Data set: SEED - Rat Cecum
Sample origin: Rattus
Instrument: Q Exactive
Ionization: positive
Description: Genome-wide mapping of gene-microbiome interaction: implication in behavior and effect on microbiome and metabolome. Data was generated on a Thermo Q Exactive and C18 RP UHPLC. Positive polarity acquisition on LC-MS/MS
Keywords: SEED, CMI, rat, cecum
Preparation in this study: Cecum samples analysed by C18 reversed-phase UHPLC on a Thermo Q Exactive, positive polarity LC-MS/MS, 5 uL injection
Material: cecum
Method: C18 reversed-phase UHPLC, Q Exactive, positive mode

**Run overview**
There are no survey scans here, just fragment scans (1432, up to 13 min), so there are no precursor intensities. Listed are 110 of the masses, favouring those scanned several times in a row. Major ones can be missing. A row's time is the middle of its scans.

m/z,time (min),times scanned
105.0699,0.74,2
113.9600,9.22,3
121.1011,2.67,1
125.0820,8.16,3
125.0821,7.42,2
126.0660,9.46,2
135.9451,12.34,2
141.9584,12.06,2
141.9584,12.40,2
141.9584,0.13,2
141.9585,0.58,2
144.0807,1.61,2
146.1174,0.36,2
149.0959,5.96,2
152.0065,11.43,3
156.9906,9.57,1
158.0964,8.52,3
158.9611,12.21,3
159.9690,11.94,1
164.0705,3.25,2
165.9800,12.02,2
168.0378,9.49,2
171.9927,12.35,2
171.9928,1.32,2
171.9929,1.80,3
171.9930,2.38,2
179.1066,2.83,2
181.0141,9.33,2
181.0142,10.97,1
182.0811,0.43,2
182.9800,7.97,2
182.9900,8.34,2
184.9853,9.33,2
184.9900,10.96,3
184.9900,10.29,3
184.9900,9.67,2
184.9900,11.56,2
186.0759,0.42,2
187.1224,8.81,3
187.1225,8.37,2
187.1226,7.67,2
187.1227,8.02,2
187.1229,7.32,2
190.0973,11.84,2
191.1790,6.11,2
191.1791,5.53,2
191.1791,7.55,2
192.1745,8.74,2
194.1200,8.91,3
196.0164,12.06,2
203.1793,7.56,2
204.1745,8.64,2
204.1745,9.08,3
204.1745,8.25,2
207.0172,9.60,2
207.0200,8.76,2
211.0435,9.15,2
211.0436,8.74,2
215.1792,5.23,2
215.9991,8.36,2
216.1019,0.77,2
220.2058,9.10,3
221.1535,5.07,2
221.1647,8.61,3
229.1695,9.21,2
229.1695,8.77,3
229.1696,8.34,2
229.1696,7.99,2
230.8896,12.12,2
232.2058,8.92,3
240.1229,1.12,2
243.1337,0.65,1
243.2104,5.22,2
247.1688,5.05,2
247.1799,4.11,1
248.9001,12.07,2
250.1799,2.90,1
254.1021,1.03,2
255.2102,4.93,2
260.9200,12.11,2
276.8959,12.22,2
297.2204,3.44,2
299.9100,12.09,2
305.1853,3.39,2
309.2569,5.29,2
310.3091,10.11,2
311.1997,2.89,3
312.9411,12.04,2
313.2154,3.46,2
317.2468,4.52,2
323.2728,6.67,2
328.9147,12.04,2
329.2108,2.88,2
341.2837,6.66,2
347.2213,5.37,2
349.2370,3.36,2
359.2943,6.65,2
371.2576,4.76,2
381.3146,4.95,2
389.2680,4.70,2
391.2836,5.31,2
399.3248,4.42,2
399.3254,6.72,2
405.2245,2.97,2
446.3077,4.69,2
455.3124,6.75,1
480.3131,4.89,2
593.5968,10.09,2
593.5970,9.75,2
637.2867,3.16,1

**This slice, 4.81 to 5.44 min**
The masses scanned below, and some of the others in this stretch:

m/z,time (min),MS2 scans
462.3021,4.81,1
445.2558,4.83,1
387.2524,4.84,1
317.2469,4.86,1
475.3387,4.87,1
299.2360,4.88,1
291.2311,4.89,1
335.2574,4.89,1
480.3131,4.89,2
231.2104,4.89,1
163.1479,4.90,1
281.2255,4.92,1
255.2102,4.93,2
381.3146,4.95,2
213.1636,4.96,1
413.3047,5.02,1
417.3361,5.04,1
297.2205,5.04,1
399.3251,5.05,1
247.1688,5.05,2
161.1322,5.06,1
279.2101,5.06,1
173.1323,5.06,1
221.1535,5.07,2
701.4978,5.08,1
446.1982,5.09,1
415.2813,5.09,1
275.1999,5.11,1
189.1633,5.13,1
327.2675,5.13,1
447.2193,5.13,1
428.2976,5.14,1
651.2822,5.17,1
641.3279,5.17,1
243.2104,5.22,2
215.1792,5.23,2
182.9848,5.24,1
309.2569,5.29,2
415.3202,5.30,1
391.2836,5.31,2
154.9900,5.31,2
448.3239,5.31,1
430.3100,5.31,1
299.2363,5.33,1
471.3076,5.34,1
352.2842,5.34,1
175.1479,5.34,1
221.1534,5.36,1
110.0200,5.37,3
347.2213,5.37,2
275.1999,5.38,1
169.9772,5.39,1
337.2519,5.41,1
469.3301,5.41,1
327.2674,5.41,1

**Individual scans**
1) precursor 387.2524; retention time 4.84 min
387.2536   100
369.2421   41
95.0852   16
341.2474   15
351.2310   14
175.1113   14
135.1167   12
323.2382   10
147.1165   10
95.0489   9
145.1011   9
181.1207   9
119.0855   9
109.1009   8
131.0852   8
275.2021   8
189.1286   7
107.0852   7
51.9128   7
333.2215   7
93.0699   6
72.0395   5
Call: The ion is C24H35O4+. Estimated probability 0.99. Class: Steroids and steroid derivatives.
Peaks:
  m/z 93.0699 C7H9+
  m/z 95.0489 C6H7O+
  m/z 95.0852 C7H11+
  m/z 107.0852 C8H11+
  m/z 109.1009 C8H13+
  m/z 119.0855 C9H11+
  m/z 131.0852 C10H11+
  m/z 135.1167 C10H15+
  m/z 145.1011 C11H13+
  m/z 147.1165 C11H15+
  m/z 175.1113 C12H15O+
  m/z 333.2215 C24H29O+
  m/z 341.2474 C23H33O2+
  m/z 351.2310 C24H31O2+
  m/z 369.2421 C24H33O3+
  m/z 387.2536 C24H35O4+ (precursor)

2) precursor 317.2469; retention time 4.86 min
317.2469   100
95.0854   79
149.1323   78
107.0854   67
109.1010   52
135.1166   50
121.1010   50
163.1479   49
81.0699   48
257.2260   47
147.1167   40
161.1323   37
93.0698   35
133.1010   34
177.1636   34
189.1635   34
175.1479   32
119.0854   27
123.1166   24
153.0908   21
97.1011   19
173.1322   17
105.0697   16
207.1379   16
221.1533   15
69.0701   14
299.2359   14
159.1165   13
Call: The ion is C21H33O2+. Estimated probability 1.00.
Peaks:
  m/z 69.0701 C5H9+
  m/z 81.0699 C6H9+
  m/z 93.0698 C7H9+
  m/z 95.0854 C7H11+
  m/z 97.1011 C7H13+
  m/z 105.0697 C8H9+
  m/z 107.0854 C8H11+
  m/z 109.1010 C8H13+
  m/z 119.0854 C9H11+
  m/z 121.1010 C9H13+
  m/z 123.1166 C9H15+
  m/z 133.1010 C10H13+
  m/z 135.1166 C10H15+
  m/z 147.1167 C11H15+
  m/z 149.1323 C11H17+
  m/z 153.0908 C9H13O2+
  m/z 159.1165 C12H15+
  m/z 161.1323 C12H17+
  m/z 163.1479 C12H19+
  m/z 173.1322 C13H17+
  m/z 175.1479 C13H19+
  m/z 177.1636 C13H21+
  m/z 189.1635 C14H21+
  m/z 207.1379 C13H19O2+
  m/z 221.1533 C14H21O2+
  m/z 257.2260 C19H29+
  m/z 299.2359 C21H31O+
  m/z 317.2469 C21H33O2+ (precursor)

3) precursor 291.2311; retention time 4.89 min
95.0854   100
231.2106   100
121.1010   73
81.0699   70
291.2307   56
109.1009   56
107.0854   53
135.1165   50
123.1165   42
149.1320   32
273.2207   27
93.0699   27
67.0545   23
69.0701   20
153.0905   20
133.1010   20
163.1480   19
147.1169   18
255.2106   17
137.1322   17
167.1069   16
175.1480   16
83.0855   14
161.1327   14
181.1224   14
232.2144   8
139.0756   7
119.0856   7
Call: The ion is C19H31O2+. Estimated probability 0.99.
Ranked candidates:
  CC12CCC3C(CCC4CCCCC43C)C1CC(=O)OC2 as [M+H]+ 0.24
  CC1(O)CCC2C(CCC3CCCCC32C)C1CCC(=O)O as [M+H-H2O]+ 0.03
  not listed 0.73
Peaks:
  m/z 67.0545 C5H7+
  m/z 69.0701 C5H9+
  m/z 81.0699 C6H9+
  m/z 83.0855 C6H11+
  m/z 93.0699 C7H9+
  m/z 95.0854 C7H11+
  m/z 107.0854 C8H11+
  m/z 109.1009 C8H13+
  m/z 119.0856 C9H11+
  m/z 121.1010 C9H13+
  m/z 123.1165 C9H15+
  m/z 133.1010 C10H13+
  m/z 135.1165 C10H15+
  m/z 137.1322 C10H17+
  m/z 139.0756 C8H11O2+
  m/z 147.1169 C11H15+
  m/z 149.1320 C11H17+
  m/z 153.0905 C9H13O2+
  m/z 161.1327 C12H17+
  m/z 163.1480 C12H19+
  m/z 167.1069 C10H15O2+
  m/z 175.1480 C13H19+
  m/z 181.1224 C11H17O2+
  m/z 231.2106 C17H27+
  m/z 255.2106 C19H27+
  m/z 273.2207 C19H29O+
  m/z 291.2307 C19H31O2+ (precursor)

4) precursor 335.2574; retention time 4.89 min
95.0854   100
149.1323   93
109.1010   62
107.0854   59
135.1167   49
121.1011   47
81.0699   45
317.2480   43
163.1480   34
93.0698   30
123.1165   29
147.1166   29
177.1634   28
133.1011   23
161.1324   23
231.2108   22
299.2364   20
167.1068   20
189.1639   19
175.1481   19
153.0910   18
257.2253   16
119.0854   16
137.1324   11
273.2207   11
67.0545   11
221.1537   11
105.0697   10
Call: The ion is C21H35O3+. Estimated probability 1.00.
Peaks:
  m/z 67.0545 C5H7+
  m/z 81.0699 C6H9+
  m/z 93.0698 C7H9+
  m/z 95.0854 C7H11+
  m/z 105.0697 C8H9+
  m/z 107.0854 C8H11+
  m/z 109.1010 C8H13+
  m/z 119.0854 C9H11+
  m/z 121.1011 C9H13+
  m/z 123.1165 C9H15+
  m/z 133.1011 C10H13+
  m/z 135.1167 C10H15+
  m/z 137.1324 C10H17+
  m/z 147.1166 C11H15+
  m/z 149.1323 C11H17+
  m/z 153.0910 C9H13O2+
  m/z 161.1324 C12H17+
  m/z 163.1480 C12H19+
  m/z 167.1068 C10H15O2+
  m/z 175.1481 C13H19+
  m/z 177.1634 C13H21+
  m/z 189.1639 C14H21+
  m/z 221.1537 C14H21O2+
  m/z 231.2108 C17H27+
  m/z 257.2253 C19H29+
  m/z 273.2207 C19H29O+
  m/z 299.2364 C21H31O+
  m/z 317.2480 C21H33O2+

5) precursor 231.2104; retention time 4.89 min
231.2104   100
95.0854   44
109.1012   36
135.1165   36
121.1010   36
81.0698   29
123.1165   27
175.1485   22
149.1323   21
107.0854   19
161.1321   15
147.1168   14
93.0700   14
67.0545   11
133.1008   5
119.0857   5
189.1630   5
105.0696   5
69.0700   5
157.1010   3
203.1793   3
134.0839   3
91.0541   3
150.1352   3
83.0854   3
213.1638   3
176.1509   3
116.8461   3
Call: The ion is C17H27+. Estimated probability 1.00.
Peaks:
  m/z 67.0545 C5H7+
  m/z 69.0700 C5H9+
  m/z 81.0698 C6H9+
  m/z 83.0854 C6H11+
  m/z 91.0541 C7H7+
  m/z 93.0700 C7H9+
  m/z 95.0854 C7H11+
  m/z 105.0696 C8H9+
  m/z 107.0854 C8H11+
  m/z 109.1012 C8H13+
  m/z 119.0857 C9H11+
  m/z 121.1010 C9H13+
  m/z 123.1165 C9H15+
  m/z 133.1008 C10H13+
  m/z 135.1165 C10H15+
  m/z 147.1168 C11H15+
  m/z 149.1323 C11H17+
  m/z 161.1321 C12H17+
  m/z 175.1485 C13H19+
  m/z 189.1630 C14H21+
  m/z 203.1793 C15H23+
  m/z 231.2104 C17H27+ (precursor)

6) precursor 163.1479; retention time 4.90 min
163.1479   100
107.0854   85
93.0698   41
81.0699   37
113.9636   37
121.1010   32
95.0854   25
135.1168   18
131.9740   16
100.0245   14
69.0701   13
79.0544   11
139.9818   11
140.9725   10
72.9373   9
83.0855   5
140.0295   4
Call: The ion is C12H19+. Estimated probability 0.99.
Peaks:
  m/z 69.0701 C5H9+
  m/z 79.0544 C6H7+
  m/z 81.0699 C6H9+
  m/z 83.0855 C6H11+
  m/z 93.0698 C7H9+
  m/z 95.0854 C7H11+
  m/z 107.0854 C8H11+
  m/z 121.1010 C9H13+
  m/z 135.1168 C10H15+
  m/z 163.1479 C12H19+ (precursor)

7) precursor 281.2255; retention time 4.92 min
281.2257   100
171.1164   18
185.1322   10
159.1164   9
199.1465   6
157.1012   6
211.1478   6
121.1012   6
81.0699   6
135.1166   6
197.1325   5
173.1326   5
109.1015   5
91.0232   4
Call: The ion is C21H29+. This ion alone may not settle the call. Estimated probability 0.93.
Peaks:
  m/z 81.0699 C6H9+
  m/z 109.1015 C8H13+
  m/z 121.1012 C9H13+
  m/z 135.1166 C10H15+
  m/z 157.1012 C12H13+
  m/z 159.1164 C12H15+
  m/z 171.1164 C13H15+
  m/z 173.1326 C13H17+
  m/z 185.1322 C14H17+
  m/z 197.1325 C15H17+
  m/z 211.1478 C16H19+
  m/z 281.2257 C21H29+ (precursor)

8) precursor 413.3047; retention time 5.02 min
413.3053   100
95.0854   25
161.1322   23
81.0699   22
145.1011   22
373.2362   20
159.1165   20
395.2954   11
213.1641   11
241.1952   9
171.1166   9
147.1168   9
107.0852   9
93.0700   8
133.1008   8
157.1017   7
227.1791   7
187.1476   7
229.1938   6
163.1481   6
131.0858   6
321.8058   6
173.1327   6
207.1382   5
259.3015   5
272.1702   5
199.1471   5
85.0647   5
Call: The ion is C27H41O3+. Estimated probability 1.00.
Peaks:
  m/z 81.0699 C6H9+
  m/z 85.0647 C5H9O+
  m/z 93.0700 C7H9+
  m/z 95.0854 C7H11+
  m/z 107.0852 C8H11+
  m/z 131.0858 C10H11+
  m/z 133.1008 C10H13+
  m/z 145.1011 C11H13+
  m/z 147.1168 C11H15+
  m/z 157.1017 C12H13+
  m/z 159.1165 C12H15+
  m/z 161.1322 C12H17+
  m/z 163.1481 C12H19+
  m/z 171.1166 C13H15+
  m/z 173.1327 C13H17+
  m/z 187.1476 C14H19+
  m/z 199.1471 C15H19+
  m/z 207.1382 C13H19O2+
  m/z 213.1641 C16H21+
  m/z 227.1791 C17H23+
  m/z 241.1952 C18H25+
  m/z 395.2954 C27H39O2+
  m/z 413.3053 C27H41O3+ (precursor)

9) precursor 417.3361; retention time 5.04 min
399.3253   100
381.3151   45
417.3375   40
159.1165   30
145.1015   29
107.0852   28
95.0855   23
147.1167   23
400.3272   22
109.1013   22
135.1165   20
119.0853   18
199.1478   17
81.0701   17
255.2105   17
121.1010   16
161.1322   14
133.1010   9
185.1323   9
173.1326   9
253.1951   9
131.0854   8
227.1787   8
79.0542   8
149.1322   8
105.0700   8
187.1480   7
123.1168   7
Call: The ion is C27H45O3+. Estimated probability 1.00. Class: Steroids and steroid derivatives.
Peaks:
  m/z 79.0542 C6H7+
  m/z 81.0701 C6H9+
  m/z 95.0855 C7H11+
  m/z 105.0700 C8H9+
  m/z 107.0852 C8H11+
  m/z 109.1013 C8H13+
  m/z 119.0853 C9H11+
  m/z 121.1010 C9H13+
  m/z 123.1168 C9H15+
  m/z 131.0854 C10H11+
  m/z 133.1010 C10H13+
  m/z 135.1165 C10H15+
  m/z 145.1015 C11H13+
  m/z 147.1167 C11H15+
  m/z 149.1322 C11H17+
  m/z 159.1165 C12H15+
  m/z 161.1322 C12H17+
  m/z 173.1326 C13H17+
  m/z 185.1323 C14H17+
  m/z 187.1480 C14H19+
  m/z 199.1478 C15H19+
  m/z 227.1787 C17H23+
  m/z 255.2105 C19H27+
  m/z 381.3151 C27H41O+
  m/z 399.3253 C27H43O2+
  m/z 417.3375 C27H45O3+ (precursor)

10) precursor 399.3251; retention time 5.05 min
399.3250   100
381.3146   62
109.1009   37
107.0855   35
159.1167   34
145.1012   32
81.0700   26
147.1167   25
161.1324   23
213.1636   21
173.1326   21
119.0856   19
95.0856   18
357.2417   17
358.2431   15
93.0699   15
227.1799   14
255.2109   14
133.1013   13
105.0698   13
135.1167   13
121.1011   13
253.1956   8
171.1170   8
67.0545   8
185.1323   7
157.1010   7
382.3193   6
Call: The ion is C27H43O2+. Estimated probability 1.00. Class: Steroids and steroid derivatives.
Peaks:
  m/z 67.0545 C5H7+
  m/z 81.0700 C6H9+
  m/z 93.0699 C7H9+
  m/z 95.0856 C7H11+
  m/z 105.0698 C8H9+
  m/z 107.0855 C8H11+
  m/z 109.1009 C8H13+
  m/z 119.0856 C9H11+
  m/z 121.1011 C9H13+
  m/z 133.1013 C10H13+
  m/z 135.1167 C10H15+
  m/z 145.1012 C11H13+
  m/z 147.1167 C11H15+
  m/z 157.1010 C12H13+
  m/z 159.1167 C12H15+
  m/z 161.1324 C12H17+
  m/z 171.1170 C13H15+
  m/z 173.1326 C13H17+
  m/z 185.1323 C14H17+
  m/z 213.1636 C16H21+
  m/z 227.1799 C17H23+
  m/z 253.1956 C19H25+
  m/z 255.2109 C19H27+
  m/z 381.3146 C27H41O+
  m/z 399.3250 C27H43O2+ (precursor)

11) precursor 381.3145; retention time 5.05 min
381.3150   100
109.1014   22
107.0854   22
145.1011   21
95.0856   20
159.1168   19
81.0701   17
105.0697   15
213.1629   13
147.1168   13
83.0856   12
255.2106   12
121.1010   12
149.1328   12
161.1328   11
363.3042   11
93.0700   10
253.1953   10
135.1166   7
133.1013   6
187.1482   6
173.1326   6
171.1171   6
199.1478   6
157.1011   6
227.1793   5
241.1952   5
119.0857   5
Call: The ion is C27H41O+. Estimated probability 1.00. Class: Steroids and steroid derivatives. May be an in-source fragment.
Peaks:
  m/z 81.0701 C6H9+
  m/z 83.0856 C6H11+
  m/z 93.0700 C7H9+
  m/z 95.0856 C7H11+
  m/z 105.0697 C8H9+
  m/z 107.0854 C8H11+
  m/z 109.1014 C8H13+
  m/z 119.0857 C9H11+
  m/z 121.1010 C9H13+
  m/z 133.1013 C10H13+
  m/z 135.1166 C10H15+
  m/z 145.1011 C11H13+
  m/z 147.1168 C11H15+
  m/z 149.1328 C11H17+
  m/z 157.1011 C12H13+
  m/z 159.1168 C12H15+
  m/z 161.1328 C12H17+
  m/z 171.1171 C13H15+
  m/z 173.1326 C13H17+
  m/z 187.1482 C14H19+
  m/z 199.1478 C15H19+
  m/z 213.1629 C16H21+
  m/z 227.1793 C17H23+
  m/z 241.1952 C18H25+
  m/z 253.1953 C19H25+
  m/z 255.2106 C19H27+
  m/z 363.3042 C27H39+
  m/z 381.3150 C27H41O+ (precursor)

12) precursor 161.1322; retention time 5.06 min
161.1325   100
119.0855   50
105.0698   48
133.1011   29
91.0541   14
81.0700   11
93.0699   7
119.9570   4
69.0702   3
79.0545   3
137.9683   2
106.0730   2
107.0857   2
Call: The ion is C12H17+. Estimated probability 0.99.
Peaks:
  m/z 69.0702 C5H9+
  m/z 79.0545 C6H7+
  m/z 81.0700 C6H9+
  m/z 91.0541 C7H7+
  m/z 93.0699 C7H9+
  m/z 105.0698 C8H9+
  m/z 107.0857 C8H11+
  m/z 119.0855 C9H11+
  m/z 133.1011 C10H13+
  m/z 161.1325 C12H17+ (precursor)

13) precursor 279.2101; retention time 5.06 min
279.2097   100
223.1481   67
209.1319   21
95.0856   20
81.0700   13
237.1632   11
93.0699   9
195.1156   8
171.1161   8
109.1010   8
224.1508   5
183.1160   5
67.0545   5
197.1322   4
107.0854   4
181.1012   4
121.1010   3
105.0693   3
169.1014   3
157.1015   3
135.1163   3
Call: The ion is C21H27+. This ion alone may not settle the call. Estimated probability 0.93.
Peaks:
  m/z 67.0545 C5H7+
  m/z 81.0700 C6H9+
  m/z 93.0699 C7H9+
  m/z 95.0856 C7H11+
  m/z 105.0693 C8H9+
  m/z 107.0854 C8H11+
  m/z 109.1010 C8H13+
  m/z 121.1010 C9H13+
  m/z 135.1163 C10H15+
  m/z 157.1015 C12H13+
  m/z 169.1014 C13H13+
  m/z 171.1161 C13H15+
  m/z 181.1012 C14H13+
  m/z 183.1160 C14H15+
  m/z 195.1156 C15H15+
  m/z 197.1322 C15H17+
  m/z 209.1319 C16H17+
  m/z 223.1481 C17H19+
  m/z 237.1632 C18H21+
  m/z 279.2097 C21H27+ (precursor)

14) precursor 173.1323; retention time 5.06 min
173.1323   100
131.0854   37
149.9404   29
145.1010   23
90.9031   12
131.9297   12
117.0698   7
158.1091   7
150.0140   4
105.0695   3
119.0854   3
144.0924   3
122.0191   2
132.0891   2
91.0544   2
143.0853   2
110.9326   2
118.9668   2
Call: The ion is C13H17+. May be an in-source fragment. Estimated probability 0.99.
Peaks:
  m/z 91.0544 C7H7+
  m/z 105.0695 C8H9+
  m/z 117.0698 C9H9+
  m/z 119.0854 C9H11+
  m/z 131.0854 C10H11+
  m/z 143.0853 C11H11+
  m/z 145.1010 C11H13+
  m/z 158.1091 C12H14+•
  m/z 173.1323 C13H17+ (precursor)

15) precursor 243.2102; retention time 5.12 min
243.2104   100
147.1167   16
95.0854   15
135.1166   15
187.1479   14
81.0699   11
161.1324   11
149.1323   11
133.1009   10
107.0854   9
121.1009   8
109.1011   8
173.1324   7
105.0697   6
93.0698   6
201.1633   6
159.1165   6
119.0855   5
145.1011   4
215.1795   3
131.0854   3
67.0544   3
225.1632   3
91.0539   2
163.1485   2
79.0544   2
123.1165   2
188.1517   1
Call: The ion is C18H27+. Estimated probability 1.00.
Peaks:
  m/z 67.0544 C5H7+
  m/z 79.0544 C6H7+
  m/z 81.0699 C6H9+
  m/z 91.0539 C7H7+
  m/z 93.0698 C7H9+
  m/z 95.0854 C7H11+
  m/z 105.0697 C8H9+
  m/z 107.0854 C8H11+
  m/z 109.1011 C8H13+
  m/z 119.0855 C9H11+
  m/z 121.1009 C9H13+
  m/z 123.1165 C9H15+
  m/z 131.0854 C10H11+
  m/z 133.1009 C10H13+
  m/z 135.1166 C10H15+
  m/z 145.1011 C11H13+
  m/z 147.1167 C11H15+
  m/z 149.1323 C11H17+
  m/z 159.1165 C12H15+
  m/z 161.1324 C12H17+
  m/z 163.1485 C12H19+
  m/z 173.1324 C13H17+
  m/z 187.1479 C14H19+
  m/z 201.1633 C15H21+
  m/z 215.1795 C16H23+
  m/z 243.2104 C18H27+ (precursor)

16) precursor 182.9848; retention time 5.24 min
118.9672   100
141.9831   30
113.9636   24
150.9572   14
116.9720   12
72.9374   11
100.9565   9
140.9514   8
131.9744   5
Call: Likely inorganic or metal-containing ion. Estimated probability 0.80.

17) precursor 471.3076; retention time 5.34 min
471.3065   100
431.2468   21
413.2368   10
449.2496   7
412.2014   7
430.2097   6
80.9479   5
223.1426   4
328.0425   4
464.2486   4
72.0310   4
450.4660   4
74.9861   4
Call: Best ion formula, uncertain: C27H44NaO5+. A better scan would help confirm this.

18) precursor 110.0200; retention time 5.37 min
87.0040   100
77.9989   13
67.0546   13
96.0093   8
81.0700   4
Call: Likely inorganic or metal-containing ion. A better scan would help confirm this. Estimated probability 0.90.

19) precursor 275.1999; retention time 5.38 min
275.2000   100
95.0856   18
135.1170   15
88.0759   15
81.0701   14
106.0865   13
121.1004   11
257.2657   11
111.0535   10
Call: Best ion formula, uncertain: C18H27O2+. Estimated probability 0.84.
Ranked candidates for C18H26O2 [M+H]+:
  CC12CCCC1C1CC=C3OC(=O)CCC3(C)C1CC2 0.22
  CC12CCCC1C1CCC3OC(=O)C=CC3(C)C1CC2 0.09
  CC12CCCC1C1CCC=C3OC(=O)CCC3C1CC2 0.06
  not listed 0.63
Peaks:
  m/z 81.0701 C6H9+
  m/z 95.0856 C7H11+
  m/z 121.1004 C9H13+
  m/z 135.1170 C10H15+
  m/z 275.2000 C18H27O2+ (precursor)

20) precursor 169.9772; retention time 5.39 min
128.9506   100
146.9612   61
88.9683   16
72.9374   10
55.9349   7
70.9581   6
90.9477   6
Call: Likely inorganic or metal-containing ion. Estimated probability 0.80.

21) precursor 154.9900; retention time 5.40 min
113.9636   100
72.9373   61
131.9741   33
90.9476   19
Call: Likely inorganic or metal-containing ion. Estimated probability 0.80.

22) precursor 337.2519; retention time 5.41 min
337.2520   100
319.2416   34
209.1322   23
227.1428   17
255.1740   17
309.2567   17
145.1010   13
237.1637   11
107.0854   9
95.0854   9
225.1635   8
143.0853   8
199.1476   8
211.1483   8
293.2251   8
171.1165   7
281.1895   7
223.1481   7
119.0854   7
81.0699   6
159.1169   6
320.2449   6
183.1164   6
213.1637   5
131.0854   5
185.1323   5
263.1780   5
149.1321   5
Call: Best ion formula, uncertain: C24H33O+. A better scan would help confirm this. Estimated probability 0.89.
Peaks:
  m/z 81.0699 C6H9+
  m/z 95.0854 C7H11+
  m/z 107.0854 C8H11+
  m/z 119.0854 C9H11+
  m/z 131.0854 C10H11+
  m/z 143.0853 C11H11+
  m/z 145.1010 C11H13+
  m/z 149.1321 C11H17+
  m/z 159.1169 C12H15+
  m/z 171.1165 C13H15+
  m/z 183.1164 C14H15+
  m/z 185.1323 C14H17+
  m/z 199.1476 C15H19+
  m/z 209.1322 C16H17+
  m/z 211.1483 C16H19+
  m/z 213.1637 C16H21+
  m/z 223.1481 C17H19+
  m/z 225.1635 C17H21+
  m/z 227.1428 C16H19O+
  m/z 237.1637 C18H21+
  m/z 255.1740 C18H23O+
  m/z 281.1895 C20H25O+
  m/z 293.2251 C22H29+
  m/z 309.2567 C23H33+
  m/z 319.2416 C24H31+
  m/z 337.2520 C24H33O+ (precursor)

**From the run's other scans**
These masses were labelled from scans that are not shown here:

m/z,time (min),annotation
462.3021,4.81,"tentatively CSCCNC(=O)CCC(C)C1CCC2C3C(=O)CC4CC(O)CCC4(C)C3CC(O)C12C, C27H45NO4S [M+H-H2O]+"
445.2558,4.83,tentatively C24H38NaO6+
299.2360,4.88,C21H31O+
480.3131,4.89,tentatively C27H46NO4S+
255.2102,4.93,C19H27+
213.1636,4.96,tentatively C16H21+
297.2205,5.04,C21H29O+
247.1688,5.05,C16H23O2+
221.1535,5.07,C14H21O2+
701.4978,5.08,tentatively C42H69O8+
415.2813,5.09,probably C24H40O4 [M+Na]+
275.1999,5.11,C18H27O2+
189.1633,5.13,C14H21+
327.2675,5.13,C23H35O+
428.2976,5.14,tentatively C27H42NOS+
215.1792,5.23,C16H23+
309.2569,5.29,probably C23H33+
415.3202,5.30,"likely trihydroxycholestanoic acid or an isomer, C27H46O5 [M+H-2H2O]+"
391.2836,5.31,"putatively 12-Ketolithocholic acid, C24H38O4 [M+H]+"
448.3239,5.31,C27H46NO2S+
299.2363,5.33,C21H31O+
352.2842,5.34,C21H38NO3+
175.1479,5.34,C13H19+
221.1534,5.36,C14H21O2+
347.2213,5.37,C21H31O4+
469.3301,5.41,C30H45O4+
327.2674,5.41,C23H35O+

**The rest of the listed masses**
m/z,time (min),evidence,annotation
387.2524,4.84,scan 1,C24H35O4+
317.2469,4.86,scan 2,C21H33O2+
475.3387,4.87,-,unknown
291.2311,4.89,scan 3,C19H31O2+
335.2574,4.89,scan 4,C21H35O3+
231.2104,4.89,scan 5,C17H27+
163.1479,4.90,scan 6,C12H19+
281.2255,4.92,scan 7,probably C21H29+
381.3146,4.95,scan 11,C27H41O+
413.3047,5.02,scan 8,C27H41O3+
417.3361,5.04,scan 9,C27H45O3+
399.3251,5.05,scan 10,C27H43O2+
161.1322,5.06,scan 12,C12H17+
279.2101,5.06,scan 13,probably C21H27+
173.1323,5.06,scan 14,C13H17+
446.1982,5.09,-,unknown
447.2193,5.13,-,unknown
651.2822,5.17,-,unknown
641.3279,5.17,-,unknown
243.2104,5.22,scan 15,C18H27+
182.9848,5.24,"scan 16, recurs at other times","probably an inorganic or metal-containing ion (perhaps background, or a peak's tail)"
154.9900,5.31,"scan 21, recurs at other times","probably an inorganic or metal-containing ion (perhaps background, or a peak's tail)"
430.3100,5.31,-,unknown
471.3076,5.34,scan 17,tentatively C27H44NaO5+
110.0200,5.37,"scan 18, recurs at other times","probably an inorganic or metal-containing ion (perhaps background, or a peak's tail)"
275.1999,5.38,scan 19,tentatively C18H27O2+
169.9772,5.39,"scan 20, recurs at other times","probably an inorganic or metal-containing ion (perhaps background, or a peak's tail)"
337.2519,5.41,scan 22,tentatively C24H33O+